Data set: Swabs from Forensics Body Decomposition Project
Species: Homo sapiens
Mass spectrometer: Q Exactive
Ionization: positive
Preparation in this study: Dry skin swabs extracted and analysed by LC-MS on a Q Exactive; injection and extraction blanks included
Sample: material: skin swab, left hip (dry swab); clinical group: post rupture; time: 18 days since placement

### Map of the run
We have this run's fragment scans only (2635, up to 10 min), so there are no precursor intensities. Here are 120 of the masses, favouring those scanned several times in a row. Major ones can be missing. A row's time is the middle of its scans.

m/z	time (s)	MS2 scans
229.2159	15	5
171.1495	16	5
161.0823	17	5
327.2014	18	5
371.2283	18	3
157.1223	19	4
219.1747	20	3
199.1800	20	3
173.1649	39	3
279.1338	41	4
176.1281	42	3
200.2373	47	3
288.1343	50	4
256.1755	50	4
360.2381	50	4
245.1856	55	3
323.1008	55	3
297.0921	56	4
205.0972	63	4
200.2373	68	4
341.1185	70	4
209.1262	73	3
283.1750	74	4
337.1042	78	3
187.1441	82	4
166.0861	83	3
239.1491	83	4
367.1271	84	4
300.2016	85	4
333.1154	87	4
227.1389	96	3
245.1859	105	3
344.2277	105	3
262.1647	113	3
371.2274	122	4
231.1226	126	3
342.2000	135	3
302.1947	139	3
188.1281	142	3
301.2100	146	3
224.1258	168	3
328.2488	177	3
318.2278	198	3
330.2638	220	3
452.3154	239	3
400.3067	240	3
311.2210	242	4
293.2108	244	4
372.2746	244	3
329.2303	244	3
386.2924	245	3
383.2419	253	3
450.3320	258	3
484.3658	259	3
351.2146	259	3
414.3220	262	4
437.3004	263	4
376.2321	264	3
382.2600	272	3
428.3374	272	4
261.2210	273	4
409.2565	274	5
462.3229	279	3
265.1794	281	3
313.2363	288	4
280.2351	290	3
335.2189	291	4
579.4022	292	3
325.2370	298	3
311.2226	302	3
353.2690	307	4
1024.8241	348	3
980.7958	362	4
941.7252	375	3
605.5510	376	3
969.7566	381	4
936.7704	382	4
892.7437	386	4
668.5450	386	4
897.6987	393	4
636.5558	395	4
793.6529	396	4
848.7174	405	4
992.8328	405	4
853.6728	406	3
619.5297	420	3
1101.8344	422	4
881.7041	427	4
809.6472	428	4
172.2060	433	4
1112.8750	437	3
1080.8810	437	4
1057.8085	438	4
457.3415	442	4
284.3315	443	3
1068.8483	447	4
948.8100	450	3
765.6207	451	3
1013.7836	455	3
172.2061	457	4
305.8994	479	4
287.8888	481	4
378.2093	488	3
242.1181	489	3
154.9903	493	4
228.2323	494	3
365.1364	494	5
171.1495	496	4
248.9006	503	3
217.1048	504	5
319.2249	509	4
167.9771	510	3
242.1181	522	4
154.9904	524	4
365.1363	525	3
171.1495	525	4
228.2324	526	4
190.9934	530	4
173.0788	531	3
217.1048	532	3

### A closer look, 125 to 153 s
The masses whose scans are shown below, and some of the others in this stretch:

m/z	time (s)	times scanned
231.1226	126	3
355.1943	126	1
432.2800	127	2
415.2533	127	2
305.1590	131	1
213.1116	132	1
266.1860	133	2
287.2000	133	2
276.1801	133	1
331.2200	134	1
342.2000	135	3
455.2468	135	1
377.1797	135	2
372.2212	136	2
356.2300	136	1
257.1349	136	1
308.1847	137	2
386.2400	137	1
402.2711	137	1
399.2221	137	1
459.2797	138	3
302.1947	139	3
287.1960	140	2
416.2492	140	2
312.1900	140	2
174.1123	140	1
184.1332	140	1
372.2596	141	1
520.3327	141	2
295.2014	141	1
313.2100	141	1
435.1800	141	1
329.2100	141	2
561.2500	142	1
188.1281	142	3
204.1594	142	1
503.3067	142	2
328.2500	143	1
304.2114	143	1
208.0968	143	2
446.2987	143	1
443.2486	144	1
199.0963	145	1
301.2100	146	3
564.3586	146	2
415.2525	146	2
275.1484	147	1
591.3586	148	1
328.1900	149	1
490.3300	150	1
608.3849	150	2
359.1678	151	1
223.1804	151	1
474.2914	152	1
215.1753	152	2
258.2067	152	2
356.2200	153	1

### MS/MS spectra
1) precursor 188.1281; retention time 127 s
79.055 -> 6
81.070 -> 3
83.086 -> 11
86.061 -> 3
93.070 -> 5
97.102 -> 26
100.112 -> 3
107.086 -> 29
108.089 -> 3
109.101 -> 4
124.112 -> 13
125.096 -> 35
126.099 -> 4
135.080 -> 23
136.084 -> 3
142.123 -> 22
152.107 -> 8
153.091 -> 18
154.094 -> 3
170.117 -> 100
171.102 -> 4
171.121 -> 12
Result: Tentatively 9-amino-9-oxononanoic acid, NC(=O)CCCCCCCC(=O)O (C9H17NO3, [M+H]+). Likely class: Fatty Acyls.
Fragment ions:
  170.117 C9H16NO2+ (H2O lost)
  153.091 C9H13O2+ (H2O + NH3 lost)
  152.107 C9H14NO+ (2 H2O lost)
  142.123 C8H16NO+ (CH2O2 lost)
  135.080 C9H11O+ (2 H2O + NH3 lost)
  125.096 C8H13O+ (CH5NO2 lost)
  124.112 C8H14N+ (CH2O2 + H2O lost)
  107.086 C8H11+
  97.102 C7H13+ (C2H5NO3 lost)
  93.070 C7H9+
  83.086 C6H11+
  79.055 C6H7+
Candidates for C9H17NO3 [M+H]+, with the chance of each:
  9-amino-9-oxononanoic acid, NC(=O)CCCCCCCC(=O)O 53%
  8-amino-7-oxononanoic acid, CC(N)C(=O)CCCCCC(=O)O 7%
  8-amino-2-methyl-8-oxooctanoic acid, CC(CCCCCC(N)=O)C(=O)O 5%
  other 35%

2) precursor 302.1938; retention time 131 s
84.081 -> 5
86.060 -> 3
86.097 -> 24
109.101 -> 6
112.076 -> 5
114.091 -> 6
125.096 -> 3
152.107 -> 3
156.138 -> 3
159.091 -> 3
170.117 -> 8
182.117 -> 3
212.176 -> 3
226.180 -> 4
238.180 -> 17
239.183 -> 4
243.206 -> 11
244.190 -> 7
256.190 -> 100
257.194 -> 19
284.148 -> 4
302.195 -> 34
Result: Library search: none. No formula scored well. Neutral losses: CH2O2 to 256.190, CH2O2 + H2O to 238.180. Fragments with one fitting formula: 109.101 C8H13+, 86.097 C5H12N+, 84.081 C5H10N+. Possible markers: 86.097 (leucine or isoleucine immonium).

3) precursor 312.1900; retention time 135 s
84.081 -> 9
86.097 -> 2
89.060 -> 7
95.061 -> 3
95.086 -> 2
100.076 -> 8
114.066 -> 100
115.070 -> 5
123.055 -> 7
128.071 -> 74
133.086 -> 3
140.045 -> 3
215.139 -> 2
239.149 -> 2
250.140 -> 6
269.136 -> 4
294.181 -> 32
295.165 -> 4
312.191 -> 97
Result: Level 4: C15H26N3O4+.
Fragment ions:
  312.191 precursor
  295.165 C15H23N2O4+ (NH3 lost)
  294.181 C15H24N3O3+ (H2O lost)
  128.071 C6H10NO2+
  123.055 C6H7N2O+
  114.066 C4H8N3O+
  100.076 C5H10NO+
  84.081 C5H10N+

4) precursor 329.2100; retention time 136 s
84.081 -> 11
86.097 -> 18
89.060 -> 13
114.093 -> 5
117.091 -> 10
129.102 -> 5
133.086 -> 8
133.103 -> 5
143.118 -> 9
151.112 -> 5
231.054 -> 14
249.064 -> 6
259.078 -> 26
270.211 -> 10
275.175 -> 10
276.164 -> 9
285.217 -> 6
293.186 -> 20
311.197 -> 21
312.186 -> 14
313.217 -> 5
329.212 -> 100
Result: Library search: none. No formula scored well. Fragments with one fitting formula: 129.102 C6H13N2O+, 117.091 C6H13O2+, 89.060 C4H9O2+, 86.097 C5H12N+, 84.081 C5H10N+. Possible markers: 89.060 (polyethylene glycol unit), 86.097 (leucine or isoleucine immonium), 84.081 (lysine or pipecolate immonium).

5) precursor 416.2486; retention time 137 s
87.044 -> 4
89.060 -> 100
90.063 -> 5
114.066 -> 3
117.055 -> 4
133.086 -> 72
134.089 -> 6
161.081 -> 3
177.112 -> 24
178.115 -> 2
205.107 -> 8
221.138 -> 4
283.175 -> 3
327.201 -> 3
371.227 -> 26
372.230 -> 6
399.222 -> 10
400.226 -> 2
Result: Likely formula C17H34O10 ([M+NH4]+, ion C17H38NO10+).
Fragment ions:
  399.222 C17H35O10+ (NH3 lost)
  371.227 C16H35O9+ (CH3NO lost)
  205.107 C9H17O5+
  177.112 C8H17O4+
  133.086 C6H13O3+
  89.060 C4H9O2+
Candidates for C17H34O10 [M+NH4]+, with the chance of each:
  O=COCCOCCOCCOCCOCCOCCOCCOCCO (in silico) 20%
  other 80%

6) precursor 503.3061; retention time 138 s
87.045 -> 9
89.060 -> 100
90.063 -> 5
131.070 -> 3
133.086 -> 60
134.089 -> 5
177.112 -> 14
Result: undecaethylene glycol, C22H46O12, [M+H]+, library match (level 2). SMILES OCCOCCOCCOCCOCCOCCOCCOCCOCCOCCOCCO Isomers are not excluded. Compound class: Organic oxygen compounds / Organooxygen compounds.
Fragment ions:
  177.112 C8H17O4+ (piece *CCOCCOCCOCCO)
  133.086 C6H13O3+ (piece *CCOCCOCCO)
  131.070 C6H11O3+
  89.060 C4H9O2+ (piece *CCOCCO)
  87.045 C4H7O2+

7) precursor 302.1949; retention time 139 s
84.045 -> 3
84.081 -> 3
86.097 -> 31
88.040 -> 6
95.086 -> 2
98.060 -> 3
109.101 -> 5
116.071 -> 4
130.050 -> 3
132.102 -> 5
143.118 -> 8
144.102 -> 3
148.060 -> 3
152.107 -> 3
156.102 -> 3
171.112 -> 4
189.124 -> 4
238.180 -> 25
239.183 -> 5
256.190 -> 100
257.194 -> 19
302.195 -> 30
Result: Best ion formula, uncertain: C15H28NO5+. A better scan would help confirm this.
Fragment ions:
  302.195 precursor
  256.190 C14H26NO3+ (CH2O2 lost)
  238.180 C14H24NO2+ (CH2O2 + H2O lost)
  132.102 C6H14NO2+
  109.101 C8H13+
  88.040 C3H6NO2+
  86.097 C5H12N+

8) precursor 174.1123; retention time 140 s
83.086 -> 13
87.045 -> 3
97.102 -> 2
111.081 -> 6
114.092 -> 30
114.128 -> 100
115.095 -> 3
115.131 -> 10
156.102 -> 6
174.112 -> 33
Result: Likely formula C8H15NO3 ([M+H]+, ion C8H16NO3+).
Fragment ions:
  174.112 precursor
  156.102 C8H14NO2+ (H2O lost)
  114.092 C6H12NO+ (C2H4O2 lost)
  111.081 C7H11O+ (CH5NO2 lost)
  83.086 C6H11+ (C2H5NO3 lost)

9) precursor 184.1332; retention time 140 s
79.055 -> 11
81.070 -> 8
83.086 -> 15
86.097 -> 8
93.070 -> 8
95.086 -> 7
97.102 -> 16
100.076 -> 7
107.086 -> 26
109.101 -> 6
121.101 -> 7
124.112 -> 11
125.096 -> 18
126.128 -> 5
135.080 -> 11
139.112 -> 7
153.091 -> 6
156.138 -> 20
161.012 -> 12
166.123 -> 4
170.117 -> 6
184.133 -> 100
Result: Ion formula C10H18NO2+; adduct and structure open.
Fragment ions:
  184.133 precursor
  170.117 C9H16NO2+ (CH2 lost)
  166.123 C10H16NO+ (H2O lost)
  156.138 C9H18NO+ (CO lost)
  153.091 C9H13O2+ (CH5N lost)
  139.112 C9H15O+ (CH3NO lost)
  135.080 C9H11O+
  126.128 C8H16N+ (C2H2O2 lost)
  125.096 C8H13O+ (C2H5NO lost)
  124.112 C8H14N+ (C2H4O2 lost)
  109.101 C8H13+ (C2H5NO2 lost)
  107.086 C8H11+ (C2H7NO2 lost)
  100.076 C5H10NO+ (C5H8O lost)
  97.102 C7H13+ (C3H5NO2 lost)
  95.086 C7H11+ (C3H7NO2 lost)
  93.070 C7H9+ (C3H9NO2 lost)
  86.097 C5H12N+ (C5H6O2 lost)
  83.086 C6H11+
  81.070 C6H9+
  79.055 C6H7+

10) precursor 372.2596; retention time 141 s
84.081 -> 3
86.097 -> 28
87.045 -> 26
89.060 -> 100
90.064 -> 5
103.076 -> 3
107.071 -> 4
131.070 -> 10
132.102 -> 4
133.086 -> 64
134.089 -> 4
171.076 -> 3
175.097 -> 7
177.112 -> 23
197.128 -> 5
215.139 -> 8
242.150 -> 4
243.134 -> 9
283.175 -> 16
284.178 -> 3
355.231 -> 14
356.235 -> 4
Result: Ion formula C16H38NO8+; adduct and structure open. Likely class: Organooxygen compounds.
Fragment ions:
  283.175 C12H27O7+ (C4H11NO lost)
  177.112 C8H17O4+
  175.097 C8H15O4+
  133.086 C6H13O3+
  131.070 C6H11O3+
  89.060 C4H9O2+
  87.045 C4H7O2+

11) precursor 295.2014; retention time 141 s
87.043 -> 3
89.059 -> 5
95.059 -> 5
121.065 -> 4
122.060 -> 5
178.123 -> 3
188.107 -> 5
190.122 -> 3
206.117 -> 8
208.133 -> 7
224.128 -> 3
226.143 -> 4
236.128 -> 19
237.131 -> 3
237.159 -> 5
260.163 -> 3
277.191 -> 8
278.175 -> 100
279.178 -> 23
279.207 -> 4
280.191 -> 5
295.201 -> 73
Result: Ion formula C16H27N2O3+; adduct and structure open.
Fragment ions:
  295.201 precursor
  278.175 C16H24NO3+ (NH3 lost)
  277.191 C16H25N2O2+ (H2O lost)
  236.128 C13H18NO3+ (C3H9N lost)
  208.133 C12H18NO2+ (C4H9NO lost)
  206.117 C12H16NO2+ (C4H11NO lost)
  122.060 C7H8NO+
  121.065 C8H9O+

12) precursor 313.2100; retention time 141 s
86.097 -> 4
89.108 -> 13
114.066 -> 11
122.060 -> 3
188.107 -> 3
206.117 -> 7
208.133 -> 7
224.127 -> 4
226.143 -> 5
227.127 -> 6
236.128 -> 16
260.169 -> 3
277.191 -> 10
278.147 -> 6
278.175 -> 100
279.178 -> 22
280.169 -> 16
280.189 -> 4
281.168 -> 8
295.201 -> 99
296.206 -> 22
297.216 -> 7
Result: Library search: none. No formula scored well. Neutral losses: H2O to 295.201, H2O + NH3 to 278.175. Fragments with one fitting formula: 89.108 C4H13N2+.

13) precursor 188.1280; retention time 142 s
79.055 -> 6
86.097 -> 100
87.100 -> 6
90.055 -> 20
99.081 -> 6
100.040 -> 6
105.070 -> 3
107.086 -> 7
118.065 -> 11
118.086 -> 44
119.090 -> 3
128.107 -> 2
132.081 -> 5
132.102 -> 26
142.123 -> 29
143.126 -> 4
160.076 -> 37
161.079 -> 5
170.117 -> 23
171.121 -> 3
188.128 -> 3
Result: Likely formula C9H17NO3 ([M+H]+, ion C9H18NO3+). Likely class: Carboxylic acids and derivatives.
Fragment ions:
  188.128 precursor
  170.117 C9H16NO2+ (H2O lost)
  142.123 C8H16NO+ (CH2O2 lost)
  132.102 C6H14NO2+ (C3H4O lost)
  118.086 C5H12NO2+ (C4H6O lost)
  118.065 C8H8N+
  107.086 C8H11+
  100.040 C4H6NO2+ (C5H12O lost)
  99.081 C6H11O+ (C3H7NO2 lost)
  90.055 C3H8NO2+ (C6H10O lost)
  86.097 C5H12N+
  79.055 C6H7+

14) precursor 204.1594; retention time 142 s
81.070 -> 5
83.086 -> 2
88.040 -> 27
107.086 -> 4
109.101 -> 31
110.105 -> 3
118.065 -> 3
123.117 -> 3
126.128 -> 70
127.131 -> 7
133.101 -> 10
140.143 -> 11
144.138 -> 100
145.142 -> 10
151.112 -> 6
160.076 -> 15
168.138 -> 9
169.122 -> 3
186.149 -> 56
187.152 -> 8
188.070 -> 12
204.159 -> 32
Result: Likely formula C10H21NO3 ([M+H]+, ion C10H22NO3+). Likely class: Carboxylic acids and derivatives.
Fragment ions:
  204.159 precursor
  186.149 C10H20NO2+ (H2O lost)
  168.138 C10H18NO+ (2 H2O lost)
  151.112 C10H15O+ (2 H2O + NH3 lost)
  144.138 C8H18NO+ (C2H4O2 lost)
  140.143 C9H18N+ (CH2O2 + H2O lost)
  133.101 C10H13+
  126.128 C8H16N+ (C2H6O3 lost)
  109.101 C8H13+
  107.086 C8H11+
  88.040 C3H6NO2+
  81.070 C6H9+
Candidates for C10H21NO3 [M+H]+, with the chance of each:
  CCCCCCC(O)C(N)CC(=O)O (in silico) 8%
  CCCCCC(O)CC(N)CC(=O)O (in silico) 7%
  other 85%

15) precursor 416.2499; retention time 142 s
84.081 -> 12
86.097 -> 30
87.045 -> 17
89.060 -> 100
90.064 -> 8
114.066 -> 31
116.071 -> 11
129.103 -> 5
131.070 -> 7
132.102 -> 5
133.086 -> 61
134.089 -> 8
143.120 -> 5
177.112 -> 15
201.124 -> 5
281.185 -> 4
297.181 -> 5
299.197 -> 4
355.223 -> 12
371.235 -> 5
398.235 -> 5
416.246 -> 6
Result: Best ion formula, uncertain: C17H38NO10+. A better scan would help confirm this.
Fragment ions:
  416.246 precursor
  177.112 C8H17O4+
  133.086 C6H13O3+
  131.070 C6H11O3+
  89.060 C4H9O2+
  87.045 C4H7O2+

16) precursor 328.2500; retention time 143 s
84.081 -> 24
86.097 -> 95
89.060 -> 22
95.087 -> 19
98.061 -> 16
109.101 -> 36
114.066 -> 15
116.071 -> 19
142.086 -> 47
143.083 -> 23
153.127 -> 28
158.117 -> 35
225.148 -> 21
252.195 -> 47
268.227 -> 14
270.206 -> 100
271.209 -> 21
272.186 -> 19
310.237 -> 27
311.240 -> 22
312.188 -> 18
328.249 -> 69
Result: Ion formula C18H34NO4+; adduct and structure open.
Fragment ions:
  328.249 precursor
  310.237 C18H32NO3+ (H2O lost)
  272.186 C14H26NO4+ (C4H8 lost)
  270.206 C15H28NO3+ (C3H6O lost)
  268.227 C16H30NO2+ (C2H4O2 lost)
  252.195 C15H26NO2+ (C3H8O2 lost)
  225.148 C13H21O3+
  158.117 C8H16NO2+
  153.127 C10H17O+
  142.086 C7H12NO2+
  116.071 C5H10NO2+
  109.101 C8H13+
  98.061 C5H8NO+
  86.097 C5H12N+
  84.081 C5H10N+

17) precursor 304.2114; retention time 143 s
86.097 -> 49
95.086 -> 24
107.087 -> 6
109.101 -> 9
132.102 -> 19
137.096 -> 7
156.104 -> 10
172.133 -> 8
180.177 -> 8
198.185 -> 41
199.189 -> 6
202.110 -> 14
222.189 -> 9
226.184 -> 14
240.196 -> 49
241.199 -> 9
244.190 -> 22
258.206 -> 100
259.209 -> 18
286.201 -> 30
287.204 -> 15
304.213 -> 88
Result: Likely formula C15H29NO5 ([M+H]+, ion C15H30NO5+). Likely class: Carboxylic acids and derivatives.
Fragment ions:
  304.213 precursor
  286.201 C15H28NO4+ (H2O lost)
  258.206 C14H28NO3+ (CH2O2 lost)
  244.190 C13H26NO3+ (C2H4O2 lost)
  240.196 C14H26NO2+ (CH2O2 + H2O lost)
  198.185 C12H24NO+
  172.133 C9H18NO2+
  137.096 C9H13O+
  132.102 C6H14NO2+
  109.101 C8H13+
  95.086 C7H11+
  86.097 C5H12N+

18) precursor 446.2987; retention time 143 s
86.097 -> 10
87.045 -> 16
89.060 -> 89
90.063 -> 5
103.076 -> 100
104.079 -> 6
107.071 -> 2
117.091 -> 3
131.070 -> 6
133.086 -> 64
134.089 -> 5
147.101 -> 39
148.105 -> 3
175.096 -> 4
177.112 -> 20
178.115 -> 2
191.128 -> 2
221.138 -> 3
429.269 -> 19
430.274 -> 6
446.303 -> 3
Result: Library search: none. No formula scored well. Fragments with one fitting formula: 133.086 C6H13O3+, 131.070 C6H11O3+, 103.076 C5H11O2+, 89.060 C4H9O2+, 87.045 C4H7O2+, 86.097 C5H12N+. Possible markers: 133.086 (polyethylene glycol unit), 89.060 (polyethylene glycol unit).

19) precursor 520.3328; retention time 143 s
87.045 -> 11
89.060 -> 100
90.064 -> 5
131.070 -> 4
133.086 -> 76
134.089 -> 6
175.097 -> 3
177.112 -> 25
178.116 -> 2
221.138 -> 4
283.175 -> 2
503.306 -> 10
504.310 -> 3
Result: Appears at about the same time as scan 6, and the two masses fit one molecule, C22H46O12, as [M+H]+ there and [M+NH4]+ here. [M+NH4]+, C22H46O12, C(COCCOCCOCCOCCOCCOCCOCCOCCOCCO)OCCO, undecaethylene glycol [level 2]. Belongs to Organic oxygen compounds > Organooxygen compounds.
Fragment ions:
  503.306 C22H47O12+ (NH3 lost)
  221.138 C10H21O5+ (piece *CCOCCOCCOCCOCCO)
  177.112 C8H17O4+ (piece *CCOCCOCCOCCO)
  175.097 C8H15O4+
  133.086 C6H13O3+ (piece *CCOCCOCCO)
  131.070 C6H11O3+
  89.060 C4H9O2+ (piece *CCOCCO)
  87.045 C4H7O2+

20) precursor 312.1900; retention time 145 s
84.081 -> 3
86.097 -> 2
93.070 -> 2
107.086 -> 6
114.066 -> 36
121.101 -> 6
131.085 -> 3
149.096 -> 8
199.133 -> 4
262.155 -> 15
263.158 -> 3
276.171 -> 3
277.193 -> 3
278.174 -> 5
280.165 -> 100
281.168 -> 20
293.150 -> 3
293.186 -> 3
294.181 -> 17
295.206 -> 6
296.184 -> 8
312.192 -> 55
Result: Best ion formula, uncertain: C15H26N3O4+.
Fragment ions:
  312.192 precursor
  294.181 C15H24N3O3+ (H2O lost)
  280.165 C14H22N3O3+ (CH4O lost)
  262.155 C14H20N3O2+
  199.133 C11H19O3+
  149.096 C10H13O+
  114.066 C4H8N3O+
  107.086 C8H11+

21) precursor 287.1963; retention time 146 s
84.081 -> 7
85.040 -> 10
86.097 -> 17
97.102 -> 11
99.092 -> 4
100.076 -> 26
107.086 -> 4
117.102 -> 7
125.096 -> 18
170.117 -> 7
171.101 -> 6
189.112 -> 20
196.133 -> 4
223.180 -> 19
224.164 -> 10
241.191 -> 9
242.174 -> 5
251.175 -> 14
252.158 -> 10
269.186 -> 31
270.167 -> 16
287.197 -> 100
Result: Ion formula C14H27N2O4+; adduct and structure open.
Fragment ions:
  287.197 precursor
  269.186 C14H25N2O3+ (H2O lost)
  251.175 C14H23N2O2+ (2 H2O lost)
  241.191 C13H25N2O2+ (CH2O2 lost)
  224.164 C13H22NO2+ (CH5NO2 lost)
  223.180 C13H23N2O+ (CH2O2 + H2O lost)
  196.133 C11H18NO2+ (C3H9NO2 lost)
  189.112 C9H17O4+ (C5H10N2 lost)
  171.101 C9H15O3+
  170.117 C9H16NO2+
  125.096 C8H13O+
  117.102 C5H13N2O+
  107.086 C8H11+
  100.076 C5H10NO+
  99.092 C5H11N2+
  97.102 C7H13+
  86.097 C5H12N+
  85.040 C3H5N2O+
  84.081 C5H10N+

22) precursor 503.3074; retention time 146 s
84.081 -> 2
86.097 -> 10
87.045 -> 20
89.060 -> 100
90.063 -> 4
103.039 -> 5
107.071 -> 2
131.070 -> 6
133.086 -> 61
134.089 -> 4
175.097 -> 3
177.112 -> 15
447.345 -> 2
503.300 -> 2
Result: C22H46O12, seen as [M+H]+. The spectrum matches undecaethylene glycol, OCCOCCOCCOCCOCCOCCOCCOCCOCCOCCOCCO (MSI level 2). Regioisomers cannot be ruled out by MS2. (Organic oxygen compounds > Organooxygen compounds).
Fragment ions:
  177.112 C8H17O4+ (piece *CCOCCOCCOCCO)
  175.097 C8H15O4+
  133.086 C6H13O3+ (piece *CCOCCOCCO)
  131.070 C6H11O3+
  107.071 C4H11O3+ (piece *OCCOCCO)
  89.060 C4H9O2+ (piece *CCOCCO)
  87.045 C4H7O2+

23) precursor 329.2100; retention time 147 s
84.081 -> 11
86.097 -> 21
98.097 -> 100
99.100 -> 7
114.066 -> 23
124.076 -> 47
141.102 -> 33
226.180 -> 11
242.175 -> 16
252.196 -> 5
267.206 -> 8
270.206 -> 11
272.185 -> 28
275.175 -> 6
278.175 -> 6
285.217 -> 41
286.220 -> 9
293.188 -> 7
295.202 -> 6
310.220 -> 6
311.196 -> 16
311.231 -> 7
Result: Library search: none. No formula scored well. Fragments with one fitting formula: 124.076 C7H10NO+, 114.066 C4H8N3O+, 98.097 C6H12N+, 86.097 C5H12N+, 84.081 C5H10N+. Possible markers: 86.097 (leucine or isoleucine immonium).

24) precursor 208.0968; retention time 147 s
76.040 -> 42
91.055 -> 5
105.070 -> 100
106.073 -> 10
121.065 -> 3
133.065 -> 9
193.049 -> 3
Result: [M+H]+, C11H13NO3, O=C(O)CNC(=O)CCc1ccccc1, Phenylpropionylglycine [level 2]. (Organic acids and derivatives > Carboxylic acids and derivatives).
Fragment ions:
  133.065 C9H9O+ (piece *C(=O)CCc1ccccc1)
  105.070 C8H9+ (piece *CCc1ccccc1)
  91.055 C7H7+ benzyl/tropylium
  76.040 C2H6NO2+

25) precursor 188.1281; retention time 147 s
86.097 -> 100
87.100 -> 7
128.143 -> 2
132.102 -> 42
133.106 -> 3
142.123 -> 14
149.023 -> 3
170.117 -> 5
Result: Likely formula C9H17NO3 ([M+H]+, ion C9H18NO3+). Likely class: Carboxylic acids and derivatives.
Fragment ions:
  170.117 C9H16NO2+ (H2O lost)
  142.123 C8H16NO+ (CH2O2 lost)
  132.102 C6H14NO2+ (C3H4O lost)
  86.097 C5H12N+
Candidates for C9H17NO3 [M+H]+, with the chance of each:
  4-methyl-2-(propanoylamino)pentanoic acid, CCC(=O)NC(CC(C)C)C(=O)O 21%
  other 79%

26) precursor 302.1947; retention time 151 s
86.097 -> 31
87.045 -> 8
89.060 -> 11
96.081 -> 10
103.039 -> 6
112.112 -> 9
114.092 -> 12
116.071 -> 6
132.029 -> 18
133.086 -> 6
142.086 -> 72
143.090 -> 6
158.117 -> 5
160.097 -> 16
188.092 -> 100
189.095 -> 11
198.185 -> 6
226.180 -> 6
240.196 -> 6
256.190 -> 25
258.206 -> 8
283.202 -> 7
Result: Likely formula C15H27NO5 ([M+H]+, ion C15H28NO5+). Likely class: Carboxylic acids and derivatives.
Fragment ions:
  258.206 C14H28NO3+ (CO2 lost)
  256.190 C14H26NO3+ (CH2O2 lost)
  240.196 C14H26NO2+ (CH2O3 lost)
  226.180 C13H24NO2+ (C2H4O3 lost)
  198.185 C12H24NO+
  188.092 C8H14NO4+
  160.097 C7H14NO3+
  158.117 C8H16NO2+
  142.086 C7H12NO2+
  133.086 C6H13O3+
  132.029 C4H6NO4+
  116.071 C5H10NO2+
  114.092 C6H12NO+
  112.112 C7H14N+
  103.039 C4H7O3+
  96.081 C6H10N+
  89.060 C4H9O2+
  87.045 C4H7O2+
  86.097 C5H12N+

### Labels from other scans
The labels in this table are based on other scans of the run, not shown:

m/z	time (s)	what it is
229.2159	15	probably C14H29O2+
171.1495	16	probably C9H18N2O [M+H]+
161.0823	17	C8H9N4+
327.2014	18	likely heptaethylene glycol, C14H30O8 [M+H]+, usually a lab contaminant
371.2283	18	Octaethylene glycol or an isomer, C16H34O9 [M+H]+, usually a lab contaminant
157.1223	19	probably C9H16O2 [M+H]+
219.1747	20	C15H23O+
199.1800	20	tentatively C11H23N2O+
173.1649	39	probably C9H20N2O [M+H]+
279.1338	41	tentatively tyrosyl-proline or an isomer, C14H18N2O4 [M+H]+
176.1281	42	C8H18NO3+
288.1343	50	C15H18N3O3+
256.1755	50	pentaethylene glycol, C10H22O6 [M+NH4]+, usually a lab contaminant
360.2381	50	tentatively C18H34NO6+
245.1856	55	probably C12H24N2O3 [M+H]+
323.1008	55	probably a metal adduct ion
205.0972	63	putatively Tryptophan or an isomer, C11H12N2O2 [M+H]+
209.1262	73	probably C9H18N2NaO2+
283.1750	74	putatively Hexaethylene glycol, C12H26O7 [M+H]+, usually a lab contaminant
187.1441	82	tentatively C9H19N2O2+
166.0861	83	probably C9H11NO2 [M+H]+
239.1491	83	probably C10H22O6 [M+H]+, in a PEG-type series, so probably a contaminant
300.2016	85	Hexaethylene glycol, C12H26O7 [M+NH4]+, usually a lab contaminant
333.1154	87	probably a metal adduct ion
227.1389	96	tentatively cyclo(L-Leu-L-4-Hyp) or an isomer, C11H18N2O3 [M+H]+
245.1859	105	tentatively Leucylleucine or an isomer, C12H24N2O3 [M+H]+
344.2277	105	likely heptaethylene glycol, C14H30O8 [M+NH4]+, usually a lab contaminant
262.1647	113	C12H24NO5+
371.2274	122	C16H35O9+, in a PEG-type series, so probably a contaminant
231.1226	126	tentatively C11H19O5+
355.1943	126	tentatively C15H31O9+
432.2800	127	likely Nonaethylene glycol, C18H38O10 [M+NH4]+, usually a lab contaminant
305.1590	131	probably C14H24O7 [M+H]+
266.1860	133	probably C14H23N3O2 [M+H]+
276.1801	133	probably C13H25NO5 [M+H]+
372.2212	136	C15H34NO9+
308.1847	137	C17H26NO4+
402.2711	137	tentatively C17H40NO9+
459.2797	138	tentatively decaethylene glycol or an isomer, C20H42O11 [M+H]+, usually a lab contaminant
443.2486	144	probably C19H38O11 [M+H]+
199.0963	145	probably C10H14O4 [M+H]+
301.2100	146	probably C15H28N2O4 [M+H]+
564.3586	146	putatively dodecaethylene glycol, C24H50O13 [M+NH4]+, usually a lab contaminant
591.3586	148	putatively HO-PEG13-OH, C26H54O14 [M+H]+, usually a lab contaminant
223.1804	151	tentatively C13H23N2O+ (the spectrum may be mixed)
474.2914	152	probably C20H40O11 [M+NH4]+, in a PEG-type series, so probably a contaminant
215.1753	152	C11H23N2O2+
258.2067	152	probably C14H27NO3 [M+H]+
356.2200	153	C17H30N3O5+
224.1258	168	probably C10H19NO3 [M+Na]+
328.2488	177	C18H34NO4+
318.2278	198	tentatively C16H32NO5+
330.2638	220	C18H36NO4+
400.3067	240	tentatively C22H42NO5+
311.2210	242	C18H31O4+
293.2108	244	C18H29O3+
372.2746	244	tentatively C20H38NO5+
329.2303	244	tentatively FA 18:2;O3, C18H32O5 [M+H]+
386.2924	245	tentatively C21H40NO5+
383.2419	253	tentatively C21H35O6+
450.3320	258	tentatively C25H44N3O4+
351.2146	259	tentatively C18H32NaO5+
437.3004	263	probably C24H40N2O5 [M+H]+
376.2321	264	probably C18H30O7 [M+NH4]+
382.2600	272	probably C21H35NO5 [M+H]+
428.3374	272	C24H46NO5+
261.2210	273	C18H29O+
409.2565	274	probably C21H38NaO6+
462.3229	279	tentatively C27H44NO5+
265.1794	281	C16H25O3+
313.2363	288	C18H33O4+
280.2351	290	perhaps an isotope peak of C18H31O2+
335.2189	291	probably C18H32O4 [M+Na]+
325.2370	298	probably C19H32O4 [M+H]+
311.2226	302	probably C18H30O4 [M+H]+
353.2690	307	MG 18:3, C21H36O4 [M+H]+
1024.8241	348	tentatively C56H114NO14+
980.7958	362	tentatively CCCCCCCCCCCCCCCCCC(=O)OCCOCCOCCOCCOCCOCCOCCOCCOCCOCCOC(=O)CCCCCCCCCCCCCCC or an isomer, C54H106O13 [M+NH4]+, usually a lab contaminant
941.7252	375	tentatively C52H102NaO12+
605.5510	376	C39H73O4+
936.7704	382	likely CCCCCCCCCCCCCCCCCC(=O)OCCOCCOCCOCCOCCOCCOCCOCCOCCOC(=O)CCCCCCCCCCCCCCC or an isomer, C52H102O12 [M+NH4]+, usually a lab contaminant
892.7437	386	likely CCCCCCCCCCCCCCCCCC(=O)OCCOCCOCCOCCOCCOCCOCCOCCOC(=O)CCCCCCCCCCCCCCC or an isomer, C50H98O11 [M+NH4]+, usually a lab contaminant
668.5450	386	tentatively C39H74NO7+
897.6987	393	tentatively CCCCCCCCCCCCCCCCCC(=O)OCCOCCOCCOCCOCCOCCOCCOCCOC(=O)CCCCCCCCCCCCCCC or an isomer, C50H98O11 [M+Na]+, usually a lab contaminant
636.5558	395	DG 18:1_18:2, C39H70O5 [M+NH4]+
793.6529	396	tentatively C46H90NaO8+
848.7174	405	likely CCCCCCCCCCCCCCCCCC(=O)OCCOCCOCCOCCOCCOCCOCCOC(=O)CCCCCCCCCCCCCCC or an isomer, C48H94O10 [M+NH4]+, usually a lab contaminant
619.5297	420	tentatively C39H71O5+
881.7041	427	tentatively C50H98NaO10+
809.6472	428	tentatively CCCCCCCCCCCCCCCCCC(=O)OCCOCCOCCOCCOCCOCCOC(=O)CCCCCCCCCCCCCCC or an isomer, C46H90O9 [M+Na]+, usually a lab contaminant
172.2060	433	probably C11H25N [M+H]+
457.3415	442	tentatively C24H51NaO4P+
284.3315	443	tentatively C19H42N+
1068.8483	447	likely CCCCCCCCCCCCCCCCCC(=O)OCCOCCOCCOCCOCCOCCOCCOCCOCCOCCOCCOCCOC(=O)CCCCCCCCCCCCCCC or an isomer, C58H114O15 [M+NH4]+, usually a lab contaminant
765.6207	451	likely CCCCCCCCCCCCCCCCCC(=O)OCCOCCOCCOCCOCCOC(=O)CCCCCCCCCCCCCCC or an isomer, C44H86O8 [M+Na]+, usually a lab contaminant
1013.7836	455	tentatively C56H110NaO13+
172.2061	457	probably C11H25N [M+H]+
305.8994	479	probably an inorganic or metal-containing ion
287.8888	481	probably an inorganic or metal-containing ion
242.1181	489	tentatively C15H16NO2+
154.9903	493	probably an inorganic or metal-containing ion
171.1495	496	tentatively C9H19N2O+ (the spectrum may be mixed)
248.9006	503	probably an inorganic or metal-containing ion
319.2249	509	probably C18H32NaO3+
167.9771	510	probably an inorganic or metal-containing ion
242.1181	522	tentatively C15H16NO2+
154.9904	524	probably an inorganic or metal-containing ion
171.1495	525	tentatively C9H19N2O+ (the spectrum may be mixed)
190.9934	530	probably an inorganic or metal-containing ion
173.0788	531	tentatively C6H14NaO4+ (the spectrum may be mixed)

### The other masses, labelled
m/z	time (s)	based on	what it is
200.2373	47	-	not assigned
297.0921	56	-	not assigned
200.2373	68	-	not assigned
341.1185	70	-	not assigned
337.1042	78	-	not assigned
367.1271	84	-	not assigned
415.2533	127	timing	probably [M+H]+ of the molecule that gives 432.2800 (likely Nonaethylene glycol), usually a lab contaminant
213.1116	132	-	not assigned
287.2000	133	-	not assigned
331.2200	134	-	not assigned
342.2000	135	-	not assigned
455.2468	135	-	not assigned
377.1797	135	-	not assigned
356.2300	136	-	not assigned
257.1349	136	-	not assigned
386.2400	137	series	probably a PEG-type polymer or detergent, in a series 44.026 Da apart in neutral mass
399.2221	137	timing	probably [M+H]+ of the molecule that gives 416.2492 (C17H34O10), in a PEG-type series, so probably a contaminant
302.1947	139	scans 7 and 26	probably C15H27NO5 [M+H]+
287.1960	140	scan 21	C14H27N2O4+
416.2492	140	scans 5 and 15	probably C17H34O10 [M+NH4]+, in a PEG-type series, so probably a contaminant
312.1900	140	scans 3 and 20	C15H26N3O4+
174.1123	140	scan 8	probably C8H15NO3 [M+H]+
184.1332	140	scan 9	C10H18NO2+
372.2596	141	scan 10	C16H38NO8+
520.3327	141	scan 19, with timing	probably [M+NH4]+ of the molecule that gives 503.3067 (putatively undecaethylene glycol), usually a lab contaminant
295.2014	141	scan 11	C16H27N2O3+
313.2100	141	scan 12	not assigned
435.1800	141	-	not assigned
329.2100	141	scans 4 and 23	not assigned
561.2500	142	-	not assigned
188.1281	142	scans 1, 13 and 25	tentatively 9-amino-9-oxononanoic acid, C9H17NO3 [M+H]+
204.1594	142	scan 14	probably C10H21NO3 [M+H]+
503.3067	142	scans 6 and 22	putatively undecaethylene glycol, C22H46O12 [M+H]+, usually a lab contaminant
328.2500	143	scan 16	C18H34NO4+
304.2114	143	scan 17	probably C15H29NO5 [M+H]+
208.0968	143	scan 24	putatively Phenylpropionylglycine, C11H13NO3 [M+H]+
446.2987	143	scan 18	not assigned
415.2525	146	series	probably a PEG-type polymer or detergent, in a series 44.026 Da apart in neutral mass
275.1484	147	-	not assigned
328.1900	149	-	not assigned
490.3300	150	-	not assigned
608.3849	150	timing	probably [M+NH4]+ of the molecule that gives 591.3586 (putatively HO-PEG13-OH), usually a lab contaminant
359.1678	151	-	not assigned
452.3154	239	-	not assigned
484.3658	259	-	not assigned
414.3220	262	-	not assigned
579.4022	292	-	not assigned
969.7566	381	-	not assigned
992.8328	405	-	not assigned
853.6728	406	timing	probably [M+Na]+ of the molecule that gives 848.7174 (C48H94O10), usually a lab contaminant
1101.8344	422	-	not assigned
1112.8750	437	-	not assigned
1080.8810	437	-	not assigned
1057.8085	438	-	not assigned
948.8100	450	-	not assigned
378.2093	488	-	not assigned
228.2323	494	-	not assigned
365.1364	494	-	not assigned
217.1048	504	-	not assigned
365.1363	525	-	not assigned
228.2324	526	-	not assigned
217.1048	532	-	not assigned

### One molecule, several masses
- At 127 s, 2 masses probably come from one molecule, likely Nonaethylene glycol (C18H38O10), usually a lab contaminant: 432.2800 [M+NH4]+ and 415.2533 [M+H]+.
- At 140 s, 2 masses probably come from one molecule, C17H34O10, in a PEG-type series, so probably a contaminant: 416.2492 [M+NH4]+ and 399.2221 [M+H]+.
- At 142 s, 2 masses probably come from one molecule, putatively undecaethylene glycol (C22H46O12), usually a lab contaminant: 503.3067 [M+H]+ and 520.3327 [M+NH4]+.
- At 148 s, 2 masses probably come from one molecule, putatively HO-PEG13-OH (C26H54O14), usually a lab contaminant: 591.3586 [M+H]+ and 608.3849 [M+NH4]+.
- At 405 s, 2 masses probably come from one molecule, likely CCCCCCCCCCCCCCCCCC(=O)OCCOCCOCCOCCOCCOCCOCCOC(=O)CCCCCCCCCCCCCCC or an isomer (C48H94O10), usually a lab contaminant: 848.7174 [M+NH4]+ and 853.6728 [M+Na]+.